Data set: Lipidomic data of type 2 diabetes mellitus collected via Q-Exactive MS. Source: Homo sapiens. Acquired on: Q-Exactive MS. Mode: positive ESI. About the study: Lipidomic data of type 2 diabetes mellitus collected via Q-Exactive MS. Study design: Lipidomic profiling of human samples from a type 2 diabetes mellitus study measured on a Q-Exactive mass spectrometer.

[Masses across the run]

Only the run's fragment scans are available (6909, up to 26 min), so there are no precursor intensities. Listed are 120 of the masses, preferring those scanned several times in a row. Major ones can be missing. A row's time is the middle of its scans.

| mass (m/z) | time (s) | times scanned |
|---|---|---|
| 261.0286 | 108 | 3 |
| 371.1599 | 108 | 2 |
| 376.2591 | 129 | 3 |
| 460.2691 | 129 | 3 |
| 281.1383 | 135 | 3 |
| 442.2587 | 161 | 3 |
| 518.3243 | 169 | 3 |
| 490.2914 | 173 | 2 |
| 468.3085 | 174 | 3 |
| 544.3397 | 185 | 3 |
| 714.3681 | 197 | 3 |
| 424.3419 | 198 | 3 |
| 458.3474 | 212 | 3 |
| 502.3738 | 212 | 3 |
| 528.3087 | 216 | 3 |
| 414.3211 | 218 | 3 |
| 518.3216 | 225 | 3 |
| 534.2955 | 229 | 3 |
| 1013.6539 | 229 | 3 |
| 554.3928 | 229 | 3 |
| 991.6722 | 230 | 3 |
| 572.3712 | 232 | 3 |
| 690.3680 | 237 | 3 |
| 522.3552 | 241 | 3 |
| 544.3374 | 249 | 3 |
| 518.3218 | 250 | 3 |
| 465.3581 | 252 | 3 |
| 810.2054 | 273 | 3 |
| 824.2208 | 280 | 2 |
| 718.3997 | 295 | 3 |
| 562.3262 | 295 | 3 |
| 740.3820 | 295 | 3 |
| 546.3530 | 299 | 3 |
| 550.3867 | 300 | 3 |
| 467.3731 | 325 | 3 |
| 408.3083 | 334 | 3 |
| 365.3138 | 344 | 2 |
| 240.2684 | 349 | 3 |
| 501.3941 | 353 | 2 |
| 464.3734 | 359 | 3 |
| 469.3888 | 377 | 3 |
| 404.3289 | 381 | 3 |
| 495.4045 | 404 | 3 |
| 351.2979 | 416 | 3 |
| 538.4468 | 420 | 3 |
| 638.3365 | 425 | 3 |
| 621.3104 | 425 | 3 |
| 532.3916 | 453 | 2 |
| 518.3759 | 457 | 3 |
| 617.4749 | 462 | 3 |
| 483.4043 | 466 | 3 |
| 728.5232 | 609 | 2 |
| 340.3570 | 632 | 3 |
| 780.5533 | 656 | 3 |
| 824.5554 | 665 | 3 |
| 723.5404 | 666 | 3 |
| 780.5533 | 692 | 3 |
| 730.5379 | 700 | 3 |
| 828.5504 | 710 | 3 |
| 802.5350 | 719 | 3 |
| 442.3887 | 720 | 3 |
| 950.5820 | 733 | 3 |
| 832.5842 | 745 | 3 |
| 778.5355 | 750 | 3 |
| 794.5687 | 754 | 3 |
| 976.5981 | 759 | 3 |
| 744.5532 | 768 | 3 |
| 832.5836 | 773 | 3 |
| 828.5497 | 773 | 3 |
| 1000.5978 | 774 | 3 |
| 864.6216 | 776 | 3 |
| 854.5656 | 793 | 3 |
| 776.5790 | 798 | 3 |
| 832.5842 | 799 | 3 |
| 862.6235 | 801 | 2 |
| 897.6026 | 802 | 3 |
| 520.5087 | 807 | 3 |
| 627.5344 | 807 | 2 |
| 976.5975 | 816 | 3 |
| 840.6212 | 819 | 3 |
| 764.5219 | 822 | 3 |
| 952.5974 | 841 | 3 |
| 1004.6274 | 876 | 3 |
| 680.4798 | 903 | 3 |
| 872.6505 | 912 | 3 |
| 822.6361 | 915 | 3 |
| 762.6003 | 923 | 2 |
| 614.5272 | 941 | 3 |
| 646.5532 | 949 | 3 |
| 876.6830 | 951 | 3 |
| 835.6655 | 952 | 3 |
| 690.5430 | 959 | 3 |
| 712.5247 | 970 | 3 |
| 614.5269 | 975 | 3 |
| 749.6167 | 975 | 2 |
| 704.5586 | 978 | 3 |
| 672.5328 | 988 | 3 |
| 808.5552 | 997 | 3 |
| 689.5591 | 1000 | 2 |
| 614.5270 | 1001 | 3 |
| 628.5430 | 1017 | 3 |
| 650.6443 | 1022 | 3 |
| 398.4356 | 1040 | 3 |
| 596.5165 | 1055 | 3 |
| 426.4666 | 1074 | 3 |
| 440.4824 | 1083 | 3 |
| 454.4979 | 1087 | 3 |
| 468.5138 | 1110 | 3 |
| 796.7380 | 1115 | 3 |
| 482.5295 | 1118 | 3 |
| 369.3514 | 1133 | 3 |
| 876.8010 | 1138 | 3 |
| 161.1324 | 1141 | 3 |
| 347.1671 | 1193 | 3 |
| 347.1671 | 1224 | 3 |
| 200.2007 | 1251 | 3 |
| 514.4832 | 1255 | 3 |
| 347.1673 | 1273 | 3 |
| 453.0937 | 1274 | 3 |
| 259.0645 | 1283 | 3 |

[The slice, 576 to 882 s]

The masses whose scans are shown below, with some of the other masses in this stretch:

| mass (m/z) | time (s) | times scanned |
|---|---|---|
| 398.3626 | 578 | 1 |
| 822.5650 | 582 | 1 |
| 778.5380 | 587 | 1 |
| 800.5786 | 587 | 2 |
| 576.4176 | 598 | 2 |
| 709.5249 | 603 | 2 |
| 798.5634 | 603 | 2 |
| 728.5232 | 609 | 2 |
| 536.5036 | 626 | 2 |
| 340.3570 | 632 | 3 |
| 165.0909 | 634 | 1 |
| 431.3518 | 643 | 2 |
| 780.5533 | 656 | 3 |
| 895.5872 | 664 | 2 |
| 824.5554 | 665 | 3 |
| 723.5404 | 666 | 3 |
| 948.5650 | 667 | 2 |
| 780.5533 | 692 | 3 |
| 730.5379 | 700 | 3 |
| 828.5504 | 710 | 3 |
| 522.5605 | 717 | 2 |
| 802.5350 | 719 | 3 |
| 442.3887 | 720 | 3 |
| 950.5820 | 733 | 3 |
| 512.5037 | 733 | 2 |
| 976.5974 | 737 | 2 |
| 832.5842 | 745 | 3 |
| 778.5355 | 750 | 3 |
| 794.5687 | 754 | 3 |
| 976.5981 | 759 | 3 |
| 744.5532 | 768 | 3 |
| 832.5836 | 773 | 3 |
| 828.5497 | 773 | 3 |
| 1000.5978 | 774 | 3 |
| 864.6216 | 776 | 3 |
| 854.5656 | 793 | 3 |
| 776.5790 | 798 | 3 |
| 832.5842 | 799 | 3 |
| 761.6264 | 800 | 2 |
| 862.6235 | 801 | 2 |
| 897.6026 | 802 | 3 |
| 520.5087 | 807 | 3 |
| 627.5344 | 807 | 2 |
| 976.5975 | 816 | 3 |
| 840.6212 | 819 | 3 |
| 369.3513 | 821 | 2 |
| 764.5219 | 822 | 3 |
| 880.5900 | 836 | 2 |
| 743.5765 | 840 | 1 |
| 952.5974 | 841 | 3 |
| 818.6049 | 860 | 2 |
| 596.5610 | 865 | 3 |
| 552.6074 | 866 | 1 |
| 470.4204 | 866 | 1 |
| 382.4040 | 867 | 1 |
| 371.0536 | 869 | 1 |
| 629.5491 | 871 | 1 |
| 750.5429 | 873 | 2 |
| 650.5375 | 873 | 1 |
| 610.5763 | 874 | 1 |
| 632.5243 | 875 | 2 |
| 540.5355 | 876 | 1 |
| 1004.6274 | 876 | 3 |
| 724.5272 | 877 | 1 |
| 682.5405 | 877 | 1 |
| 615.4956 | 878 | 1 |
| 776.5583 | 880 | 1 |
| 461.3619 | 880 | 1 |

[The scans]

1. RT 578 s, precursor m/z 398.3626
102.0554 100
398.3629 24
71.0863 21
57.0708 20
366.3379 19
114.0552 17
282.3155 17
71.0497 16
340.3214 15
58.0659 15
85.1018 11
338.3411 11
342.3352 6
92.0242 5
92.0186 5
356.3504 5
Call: C24H48NO3+; most likely C24H47NO3 as [M+H]+. No structure assigned. Estimated probability 0.74. Likely class: Carboxylic acids and derivatives.
Peaks: 57.0708 = C4H9+; 58.0659 = C3H8N+; 71.0497 = C4H7O+; 71.0863 = C5H11+; 85.1018 = C6H13+; 102.0554 = C4H8NO2+; 114.0552 = C5H8NO2+; 282.3155 = C19H40N+; 340.3214 = C21H42NO2+ loss of C3H6O; 366.3379 = C23H44NO2+ loss of CH4O; 398.3629 = precursor

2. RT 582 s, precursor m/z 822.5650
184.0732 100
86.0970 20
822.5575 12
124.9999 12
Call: Ion formula probably C44H82NNaO9P+. This ion alone may not settle the call. Estimated probability 0.77.
Peaks: 86.0970 = C5H12N+; 822.5575 = precursor

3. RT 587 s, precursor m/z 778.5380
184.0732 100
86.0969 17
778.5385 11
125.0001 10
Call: Fragments are those of a phosphatidylcholine. Mass fits PC 36:6, C44H76NO8P, as [M+H]+. Sum composition; the individual chains are not resolved.
Peaks: 86.0969 = C5H12N+; 125.0001 = C2H6O4P+; 184.0732 = C5H15NO4P+; 778.5385 = precursor

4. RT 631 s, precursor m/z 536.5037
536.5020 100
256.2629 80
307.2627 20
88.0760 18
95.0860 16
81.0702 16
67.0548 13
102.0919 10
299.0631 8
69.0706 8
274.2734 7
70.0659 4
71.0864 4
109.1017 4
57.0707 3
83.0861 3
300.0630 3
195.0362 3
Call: Low-mass fragments fit 109.1017 C8H13+, 102.0919 C5H12NO+, 95.0860 C7H11+, 88.0760 C4H10NO+, 81.0702 C6H9+, 70.0659 C4H8N+, 67.0548 C5H7+.

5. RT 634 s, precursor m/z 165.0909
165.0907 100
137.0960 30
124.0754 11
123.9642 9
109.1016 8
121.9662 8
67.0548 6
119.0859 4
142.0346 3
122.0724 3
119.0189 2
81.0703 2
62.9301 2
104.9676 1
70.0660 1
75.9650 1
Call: The ion is C10H13O2+. A better scan would help confirm this. Estimated probability 0.96.
Peaks: 67.0548 = C5H7+ loss of C5H6O2; 81.0703 = C6H9+ loss of C4H4O2; 109.1016 = C8H13+ loss of C2O2; 119.0859 = C9H11+ loss of CH2O2; 137.0960 = C9H13O+ loss of CO; 165.0907 = precursor
Possible structures for C10H12O2 [M+H]+ (probability): 6-methyl-4,5,6,7-tetrahydro-1-benzofuran-7-carbaldehyde, CC1CCc2ccoc2C1C=O (0.11); CC1=C(C2CC2C=O)CCC1=O (0.03); 4-propan-2-ylcyclohepta-3,6-diene-1,2-dione, CC(C)C1=CC(=O)C(=O)C=CC1 (0.03); not listed (0.83)

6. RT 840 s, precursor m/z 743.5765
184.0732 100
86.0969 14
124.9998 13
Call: Tentatively the lipid PC O-34:3 (C42H80NO7P, [M+H]+). What was isolated is the M+1 isotope of that ion. Estimated probability 0.64.

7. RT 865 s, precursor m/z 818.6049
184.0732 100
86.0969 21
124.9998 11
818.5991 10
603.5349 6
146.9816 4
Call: C48H85NO7P+; most likely C48H84NO7P as [M+H]+. No structure assigned. Estimated probability 0.90. Likely class: Glycerophospholipids.
Peaks: 86.0969 = C5H12N+; 124.9998 = C2H6O4P+; 184.0732 = C5H15NO4P+; 603.5349 = C39H71O4+; 818.5991 = precursor

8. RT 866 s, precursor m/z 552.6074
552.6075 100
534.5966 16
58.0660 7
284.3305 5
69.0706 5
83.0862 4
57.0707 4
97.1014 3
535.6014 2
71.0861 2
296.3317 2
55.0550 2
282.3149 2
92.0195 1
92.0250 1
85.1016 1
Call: C37H78NO+; most likely C37H77NO as [M+H]+. No structure assigned. Estimated probability 0.86.
Peaks: 55.0550 = C4H7+; 57.0707 = C4H9+; 58.0660 = C3H8N+; 69.0706 = C5H9+; 71.0861 = C5H11+; 83.0862 = C6H11+; 85.1016 = C6H13+; 97.1014 = C7H13+; 296.3317 = C20H42N+; 552.6075 = precursor
Possible structures for C37H77NO [M+H]+ (probability): CCCCCCCCCCCCCCCCCCN(C)CC(O)CCCCCCCCCCCCCCCC (in silico) (0.12); not listed (0.88)

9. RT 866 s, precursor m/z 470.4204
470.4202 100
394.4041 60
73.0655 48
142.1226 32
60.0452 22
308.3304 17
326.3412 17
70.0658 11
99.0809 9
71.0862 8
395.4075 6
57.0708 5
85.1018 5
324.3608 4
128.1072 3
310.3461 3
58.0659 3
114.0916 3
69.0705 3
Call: C28H56NO4+; most likely C28H55NO4 as [M+H]+. No structure assigned. Estimated probability 0.82.
Peaks: 57.0708 = C4H9+; 58.0659 = C3H8N+; 60.0452 = C2H6NO+; 69.0705 = C5H9+; 70.0658 = C4H8N+; 71.0862 = C5H11+; 73.0655 = C4H9O+; 85.1018 = C6H13+; 99.0809 = C6H11O+; 114.0916 = C6H12NO+; 128.1072 = C7H14NO+; 142.1226 = C8H16NO+; 394.4041 = C26H52NO+ loss of C2H4O3; 470.4202 = precursor

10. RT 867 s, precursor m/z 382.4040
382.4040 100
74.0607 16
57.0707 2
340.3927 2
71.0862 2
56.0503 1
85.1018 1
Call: [M+H]+ of C25H51NO; a weak lead is N-docosyl-N-methylacetamide, CCCCCCCCCCCCCCCCCCCCCCN(C)C(C)=O or something close to it. Estimated probability 0.69. Likely class: Carboxylic acids and derivatives.
Peaks: 56.0503 = C3H6N+; 57.0707 = C4H9+; 71.0862 = C5H11+; 74.0607 = C3H8NO+; 85.1018 = C6H13+; 382.4040 = precursor

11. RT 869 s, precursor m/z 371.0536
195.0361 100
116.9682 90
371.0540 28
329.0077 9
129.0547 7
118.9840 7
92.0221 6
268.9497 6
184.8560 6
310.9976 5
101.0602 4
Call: Reads as metal adduct ion. Estimated probability 0.78.

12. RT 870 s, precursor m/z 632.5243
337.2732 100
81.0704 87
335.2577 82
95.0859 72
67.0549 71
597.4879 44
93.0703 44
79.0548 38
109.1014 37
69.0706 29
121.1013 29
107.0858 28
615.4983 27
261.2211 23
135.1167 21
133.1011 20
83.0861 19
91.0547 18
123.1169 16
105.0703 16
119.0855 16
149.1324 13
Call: Level 3: DG 18:2_18:3 | C39H66O5 | [M+NH4]+. Chain lengths come from the fragments; sn-positions and double-bond positions are open.
Peaks: 67.0549 = C5H7+; 69.0706 = C5H9+; 79.0548 = C6H7+; 81.0704 = C6H9+; 83.0861 = C6H11+; 91.0547 = C7H7+; 93.0703 = C7H9+; 95.0859 = C7H11+; 105.0703 = C8H9+; 107.0858 = C8H11+; 109.1014 = C8H13+; 119.0855 = C9H11+; 121.1013 = C9H13+; 123.1169 = C9H15+; 133.1011 = C10H13+; 135.1167 = C10H15+; 149.1324 = C11H17+; 261.2211 = C18H29O+; 597.4879 = C39H65O4+ loss of H2O + NH3; 615.4983 = C39H67O5+ loss of NH3

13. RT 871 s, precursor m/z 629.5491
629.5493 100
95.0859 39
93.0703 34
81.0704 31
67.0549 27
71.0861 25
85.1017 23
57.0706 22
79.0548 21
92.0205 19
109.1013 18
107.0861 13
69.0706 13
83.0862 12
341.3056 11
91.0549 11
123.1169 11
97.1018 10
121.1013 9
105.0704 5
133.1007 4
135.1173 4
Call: Ion formula probably C41H73O4+. Estimated probability 0.74.
Peaks: 57.0706 = C4H9+; 67.0549 = C5H7+; 69.0706 = C5H9+; 71.0861 = C5H11+; 79.0548 = C6H7+; 81.0704 = C6H9+; 83.0862 = C6H11+; 85.1017 = C6H13+; 91.0549 = C7H7+; 93.0703 = C7H9+; 95.0859 = C7H11+; 97.1018 = C7H13+; 105.0704 = C8H9+; 107.0861 = C8H11+; 109.1013 = C8H13+; 121.1013 = C9H13+; 123.1169 = C9H15+; 133.1007 = C10H13+; 135.1173 = C10H15+; 341.3056 = C21H41O3+; 629.5493 = precursor

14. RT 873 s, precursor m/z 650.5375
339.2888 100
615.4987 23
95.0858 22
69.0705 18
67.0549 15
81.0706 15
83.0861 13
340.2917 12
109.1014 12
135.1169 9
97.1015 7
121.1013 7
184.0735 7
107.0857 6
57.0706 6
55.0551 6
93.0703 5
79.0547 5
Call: The ion is C39H72NO6+. Estimated probability 0.94. Likely class: Glycerolipids.
Peaks: 55.0551 = C4H7+; 57.0706 = C4H9+; 67.0549 = C5H7+; 69.0705 = C5H9+; 79.0547 = C6H7+; 81.0706 = C6H9+; 83.0861 = C6H11+; 93.0703 = C7H9+; 95.0858 = C7H11+; 97.1015 = C7H13+; 107.0857 = C8H11+; 109.1014 = C8H13+; 121.1013 = C9H13+; 135.1169 = C10H15+; 615.4987 = C39H67O5+ loss of H2O + NH3

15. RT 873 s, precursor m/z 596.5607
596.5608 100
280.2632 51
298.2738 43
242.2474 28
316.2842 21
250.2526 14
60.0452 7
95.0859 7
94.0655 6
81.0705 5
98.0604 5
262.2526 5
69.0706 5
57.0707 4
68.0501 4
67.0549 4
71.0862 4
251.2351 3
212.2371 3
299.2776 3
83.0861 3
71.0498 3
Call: Ion formula probably C37H74NO4+.

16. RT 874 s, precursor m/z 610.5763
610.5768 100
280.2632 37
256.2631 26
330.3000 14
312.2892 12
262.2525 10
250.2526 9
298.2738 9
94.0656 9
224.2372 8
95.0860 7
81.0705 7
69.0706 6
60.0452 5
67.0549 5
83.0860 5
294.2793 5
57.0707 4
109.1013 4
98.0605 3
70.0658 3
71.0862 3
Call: Ion formula probably C38H76NO4+.

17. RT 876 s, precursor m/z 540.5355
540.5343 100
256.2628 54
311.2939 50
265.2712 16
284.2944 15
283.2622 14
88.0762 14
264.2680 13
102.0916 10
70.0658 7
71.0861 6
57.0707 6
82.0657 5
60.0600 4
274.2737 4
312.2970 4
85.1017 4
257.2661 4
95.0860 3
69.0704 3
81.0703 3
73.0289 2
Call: The ion is C34H70NO3+.

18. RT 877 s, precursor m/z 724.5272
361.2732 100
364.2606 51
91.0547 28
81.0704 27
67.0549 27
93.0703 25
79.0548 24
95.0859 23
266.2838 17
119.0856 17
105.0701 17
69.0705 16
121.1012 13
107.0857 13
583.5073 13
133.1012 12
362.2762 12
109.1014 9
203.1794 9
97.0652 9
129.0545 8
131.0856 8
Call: The ion is C41H75NO7P+. Estimated probability 1.00. Likely class: Glycerophospholipids.
Peaks: 67.0549 = C5H7+; 69.0705 = C5H9+; 79.0548 = C6H7+; 81.0704 = C6H9+; 91.0547 = C7H7+; 93.0703 = C7H9+; 95.0859 = C7H11+; 97.0652 = C6H9O+; 105.0701 = C8H9+; 107.0857 = C8H11+; 109.1014 = C8H13+; 119.0856 = C9H11+; 121.1012 = C9H13+; 129.0545 = C6H9O3+; 131.0856 = C10H11+; 133.1012 = C10H13+; 203.1794 = C15H23+

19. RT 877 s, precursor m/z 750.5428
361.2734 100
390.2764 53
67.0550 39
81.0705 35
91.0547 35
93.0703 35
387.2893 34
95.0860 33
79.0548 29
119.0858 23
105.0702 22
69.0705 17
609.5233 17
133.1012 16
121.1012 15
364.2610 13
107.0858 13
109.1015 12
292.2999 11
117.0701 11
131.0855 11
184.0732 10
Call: The ion is C43H77NO7P+. Estimated probability 0.96. Likely class: Glycerophospholipids.
Peaks: 67.0550 = C5H7+; 69.0705 = C5H9+; 79.0548 = C6H7+; 81.0705 = C6H9+; 91.0547 = C7H7+; 93.0703 = C7H9+; 95.0860 = C7H11+; 105.0702 = C8H9+; 107.0858 = C8H11+; 109.1015 = C8H13+; 117.0701 = C9H9+; 119.0858 = C9H11+; 121.1012 = C9H13+; 131.0855 = C10H11+; 133.1012 = C10H13+; 184.0732 = C5H15NO4P+; 292.2999 = C20H38N+; 364.2610 = C18H39NO4P+; 387.2893 = C25H39O3+; 390.2764 = C24H38O4+•

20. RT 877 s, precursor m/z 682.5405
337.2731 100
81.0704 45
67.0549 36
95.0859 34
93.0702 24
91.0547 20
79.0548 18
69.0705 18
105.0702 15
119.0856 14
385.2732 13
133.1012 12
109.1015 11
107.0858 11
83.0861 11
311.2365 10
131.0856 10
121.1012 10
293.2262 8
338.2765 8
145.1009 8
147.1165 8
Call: The ion is C43H72NO5+. Estimated probability 1.00. Likely class: Glycerolipids.
Peaks: 67.0549 = C5H7+; 69.0705 = C5H9+; 79.0548 = C6H7+; 81.0704 = C6H9+; 83.0861 = C6H11+; 91.0547 = C7H7+; 93.0702 = C7H9+; 95.0859 = C7H11+; 105.0702 = C8H9+; 107.0858 = C8H11+; 109.1015 = C8H13+; 119.0856 = C9H11+; 121.1012 = C9H13+; 131.0856 = C10H11+; 133.1012 = C10H13+; 145.1009 = C11H13+; 147.1165 = C11H15+

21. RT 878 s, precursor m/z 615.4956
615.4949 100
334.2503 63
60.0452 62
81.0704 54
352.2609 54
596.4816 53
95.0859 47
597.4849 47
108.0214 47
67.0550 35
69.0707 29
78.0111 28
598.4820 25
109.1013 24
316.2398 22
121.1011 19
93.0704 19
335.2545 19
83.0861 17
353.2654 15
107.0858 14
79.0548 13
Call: Comes out with scan 12, and together they fit one molecule, C39H66O5, as [M+NH4]+ there and [M+H]+ here. Going by this scan only: Low-mass fragments fit 121.1011 C9H13+, 109.1013 C8H13+, 107.0858 C8H11+, 95.0859 C7H11+, 93.0704 C7H9+, 83.0861 C6H11+, 81.0704 C6H9+, 79.0548 C6H7+.

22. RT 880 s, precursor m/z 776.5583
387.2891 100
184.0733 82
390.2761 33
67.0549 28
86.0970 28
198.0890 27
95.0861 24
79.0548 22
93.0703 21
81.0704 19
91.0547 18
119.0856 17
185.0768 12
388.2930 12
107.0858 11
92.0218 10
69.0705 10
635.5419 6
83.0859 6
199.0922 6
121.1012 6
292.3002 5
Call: The ion is C45H79NO7P+. Estimated probability 0.95. Likely class: Glycerophospholipids.
Peaks: 67.0549 = C5H7+; 69.0705 = C5H9+; 79.0548 = C6H7+; 81.0704 = C6H9+; 83.0859 = C6H11+; 86.0970 = C5H12N+; 91.0547 = C7H7+; 93.0703 = C7H9+; 95.0861 = C7H11+; 107.0858 = C8H11+; 119.0856 = C9H11+; 121.1012 = C9H13+; 184.0733 = C5H15NO4P+; 198.0890 = C6H17NO4P+; 292.3002 = C20H38N+; 635.5419 = C43H71O3+

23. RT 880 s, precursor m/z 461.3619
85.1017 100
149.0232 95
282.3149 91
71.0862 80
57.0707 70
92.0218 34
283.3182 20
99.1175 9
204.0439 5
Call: [M+H]+ of C29H48O4; a weak lead is CC(C)CCCCCCCCOC(=O)c1ccccc1C(=O)OCCCCCCCC(C)C or something close to it. Estimated probability 0.51. Likely class: Benzene and substituted derivatives.
Peaks: 57.0707 = C4H9+; 71.0862 = C5H11+; 85.1017 = C6H13+; 99.1175 = C7H15+; 149.0232 = C8H5O3+
Possible structures for C29H48O4 [M+H]+ (probability): CC(C)CCCCCCCCOC(=O)c1ccccc1C(=O)OCCCCCCCC(C)C (0.16); 1-O-decyl 2-O-undecyl benzene-1,2-dicarboxylate, CCCCCCCCCCCOC(=O)c1ccccc1C(=O)OCCCCCCCCCC (0.08); CC(C)CCCCCCCCCCOC(=O)c1ccccc1C(=O)OCCCCCC(C)C (0.05); 1-O-decyl 2-O-(9-methyldecyl) benzene-1,2-dicarboxylate, CCCCCCCCCCOC(=O)c1ccccc1C(=O)OCCCCCCCCC(C)C (0.04); 2-O-(8-methylnonyl) 1-O-undecyl benzene-1,2-dicarboxylate, CCCCCCCCCCCOC(=O)c1ccccc1C(=O)OCCCCCCCC(C)C (0.03); not listed (0.64)

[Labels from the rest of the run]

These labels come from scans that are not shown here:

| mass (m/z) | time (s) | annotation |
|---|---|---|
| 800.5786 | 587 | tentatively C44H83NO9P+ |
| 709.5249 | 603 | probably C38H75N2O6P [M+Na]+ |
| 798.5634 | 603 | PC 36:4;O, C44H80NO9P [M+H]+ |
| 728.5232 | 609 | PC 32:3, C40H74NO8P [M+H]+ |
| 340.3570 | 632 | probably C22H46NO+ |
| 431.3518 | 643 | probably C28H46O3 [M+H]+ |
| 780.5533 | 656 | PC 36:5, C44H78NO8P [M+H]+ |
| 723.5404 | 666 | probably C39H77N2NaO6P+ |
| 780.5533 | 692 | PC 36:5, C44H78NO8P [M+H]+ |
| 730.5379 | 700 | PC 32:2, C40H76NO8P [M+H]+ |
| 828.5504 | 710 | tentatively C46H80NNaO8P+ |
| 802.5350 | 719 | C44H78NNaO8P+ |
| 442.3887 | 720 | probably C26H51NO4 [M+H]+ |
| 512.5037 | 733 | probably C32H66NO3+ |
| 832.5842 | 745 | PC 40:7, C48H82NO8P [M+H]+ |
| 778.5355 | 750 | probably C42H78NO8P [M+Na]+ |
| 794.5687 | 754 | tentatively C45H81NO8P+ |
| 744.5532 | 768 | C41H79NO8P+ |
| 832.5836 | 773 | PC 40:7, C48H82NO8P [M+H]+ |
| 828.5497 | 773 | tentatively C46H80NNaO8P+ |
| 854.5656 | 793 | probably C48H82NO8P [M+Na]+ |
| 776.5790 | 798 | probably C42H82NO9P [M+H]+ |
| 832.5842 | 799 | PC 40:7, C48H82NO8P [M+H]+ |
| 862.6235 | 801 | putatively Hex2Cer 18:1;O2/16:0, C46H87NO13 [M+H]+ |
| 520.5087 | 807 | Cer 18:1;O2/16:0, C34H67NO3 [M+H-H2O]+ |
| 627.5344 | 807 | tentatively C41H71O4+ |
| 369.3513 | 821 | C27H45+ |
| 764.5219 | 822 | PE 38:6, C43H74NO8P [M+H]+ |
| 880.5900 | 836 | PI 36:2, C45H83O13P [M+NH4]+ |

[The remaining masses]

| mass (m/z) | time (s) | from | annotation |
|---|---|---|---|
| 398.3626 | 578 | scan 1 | probably C24H47NO3 [M+H]+ |
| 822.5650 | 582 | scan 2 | tentatively C44H82NNaO9P+ |
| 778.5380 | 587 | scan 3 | PC 36:6, C44H76NO8P [M+H]+ |
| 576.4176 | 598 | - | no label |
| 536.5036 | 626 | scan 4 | no label |
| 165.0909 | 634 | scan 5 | probably C10H13O2+ |
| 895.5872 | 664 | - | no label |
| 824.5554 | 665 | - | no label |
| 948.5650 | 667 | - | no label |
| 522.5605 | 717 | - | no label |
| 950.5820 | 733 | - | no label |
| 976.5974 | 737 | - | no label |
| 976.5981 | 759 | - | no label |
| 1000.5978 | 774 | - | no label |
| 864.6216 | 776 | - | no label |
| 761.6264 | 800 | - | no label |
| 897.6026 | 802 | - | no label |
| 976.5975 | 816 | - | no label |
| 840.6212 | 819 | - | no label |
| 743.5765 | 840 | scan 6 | perhaps an isotope peak of C42H81NO7P+ |
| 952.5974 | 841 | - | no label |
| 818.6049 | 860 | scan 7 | probably C48H84NO7P [M+H]+ |
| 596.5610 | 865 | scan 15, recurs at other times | tentatively C37H74NO4+ (perhaps background, or a peak's tail) |
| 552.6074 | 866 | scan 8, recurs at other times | probably C37H77NO [M+H]+ (perhaps background, or a peak's tail) |
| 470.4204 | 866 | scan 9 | probably C28H55NO4 [M+H]+ |
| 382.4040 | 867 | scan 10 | tentatively N-docosyl-N-methylacetamide or an isomer, C25H51NO [M+H]+ |
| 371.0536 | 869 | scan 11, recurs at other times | probably a metal adduct ion (perhaps background, or a peak's tail) |
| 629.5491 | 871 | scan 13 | tentatively C41H73O4+ |
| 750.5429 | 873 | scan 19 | C43H77NO7P+ |
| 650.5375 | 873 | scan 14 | C39H72NO6+ |
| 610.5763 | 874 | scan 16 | tentatively C38H76NO4+ |
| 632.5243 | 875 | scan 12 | DG 18:2_18:3, C39H66O5 [M+NH4]+ |
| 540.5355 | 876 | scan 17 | probably C34H70NO3+ |
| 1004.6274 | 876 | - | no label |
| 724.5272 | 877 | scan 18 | C41H75NO7P+ |
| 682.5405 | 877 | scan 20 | C43H72NO5+ |
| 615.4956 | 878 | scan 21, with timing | probably [M+H]+ of the molecule that gives 632.5243 (DG 18:2_18:3) |
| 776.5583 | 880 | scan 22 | C45H79NO7P+ |
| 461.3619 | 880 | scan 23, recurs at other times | tentatively CC(C)CCCCCCCCOC(=O)c1ccccc1C(=O)OCCCCCCCC(C)C or an isomer, C29H48O4 [M+H]+, usually a lab contaminant (perhaps background, or a peak's tail) |

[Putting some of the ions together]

- At 875 s, 2 masses probably come from one molecule, DG 18:2_18:3 (C39H66O5): 632.5243 [M+NH4]+ and 615.4956 [M+H]+.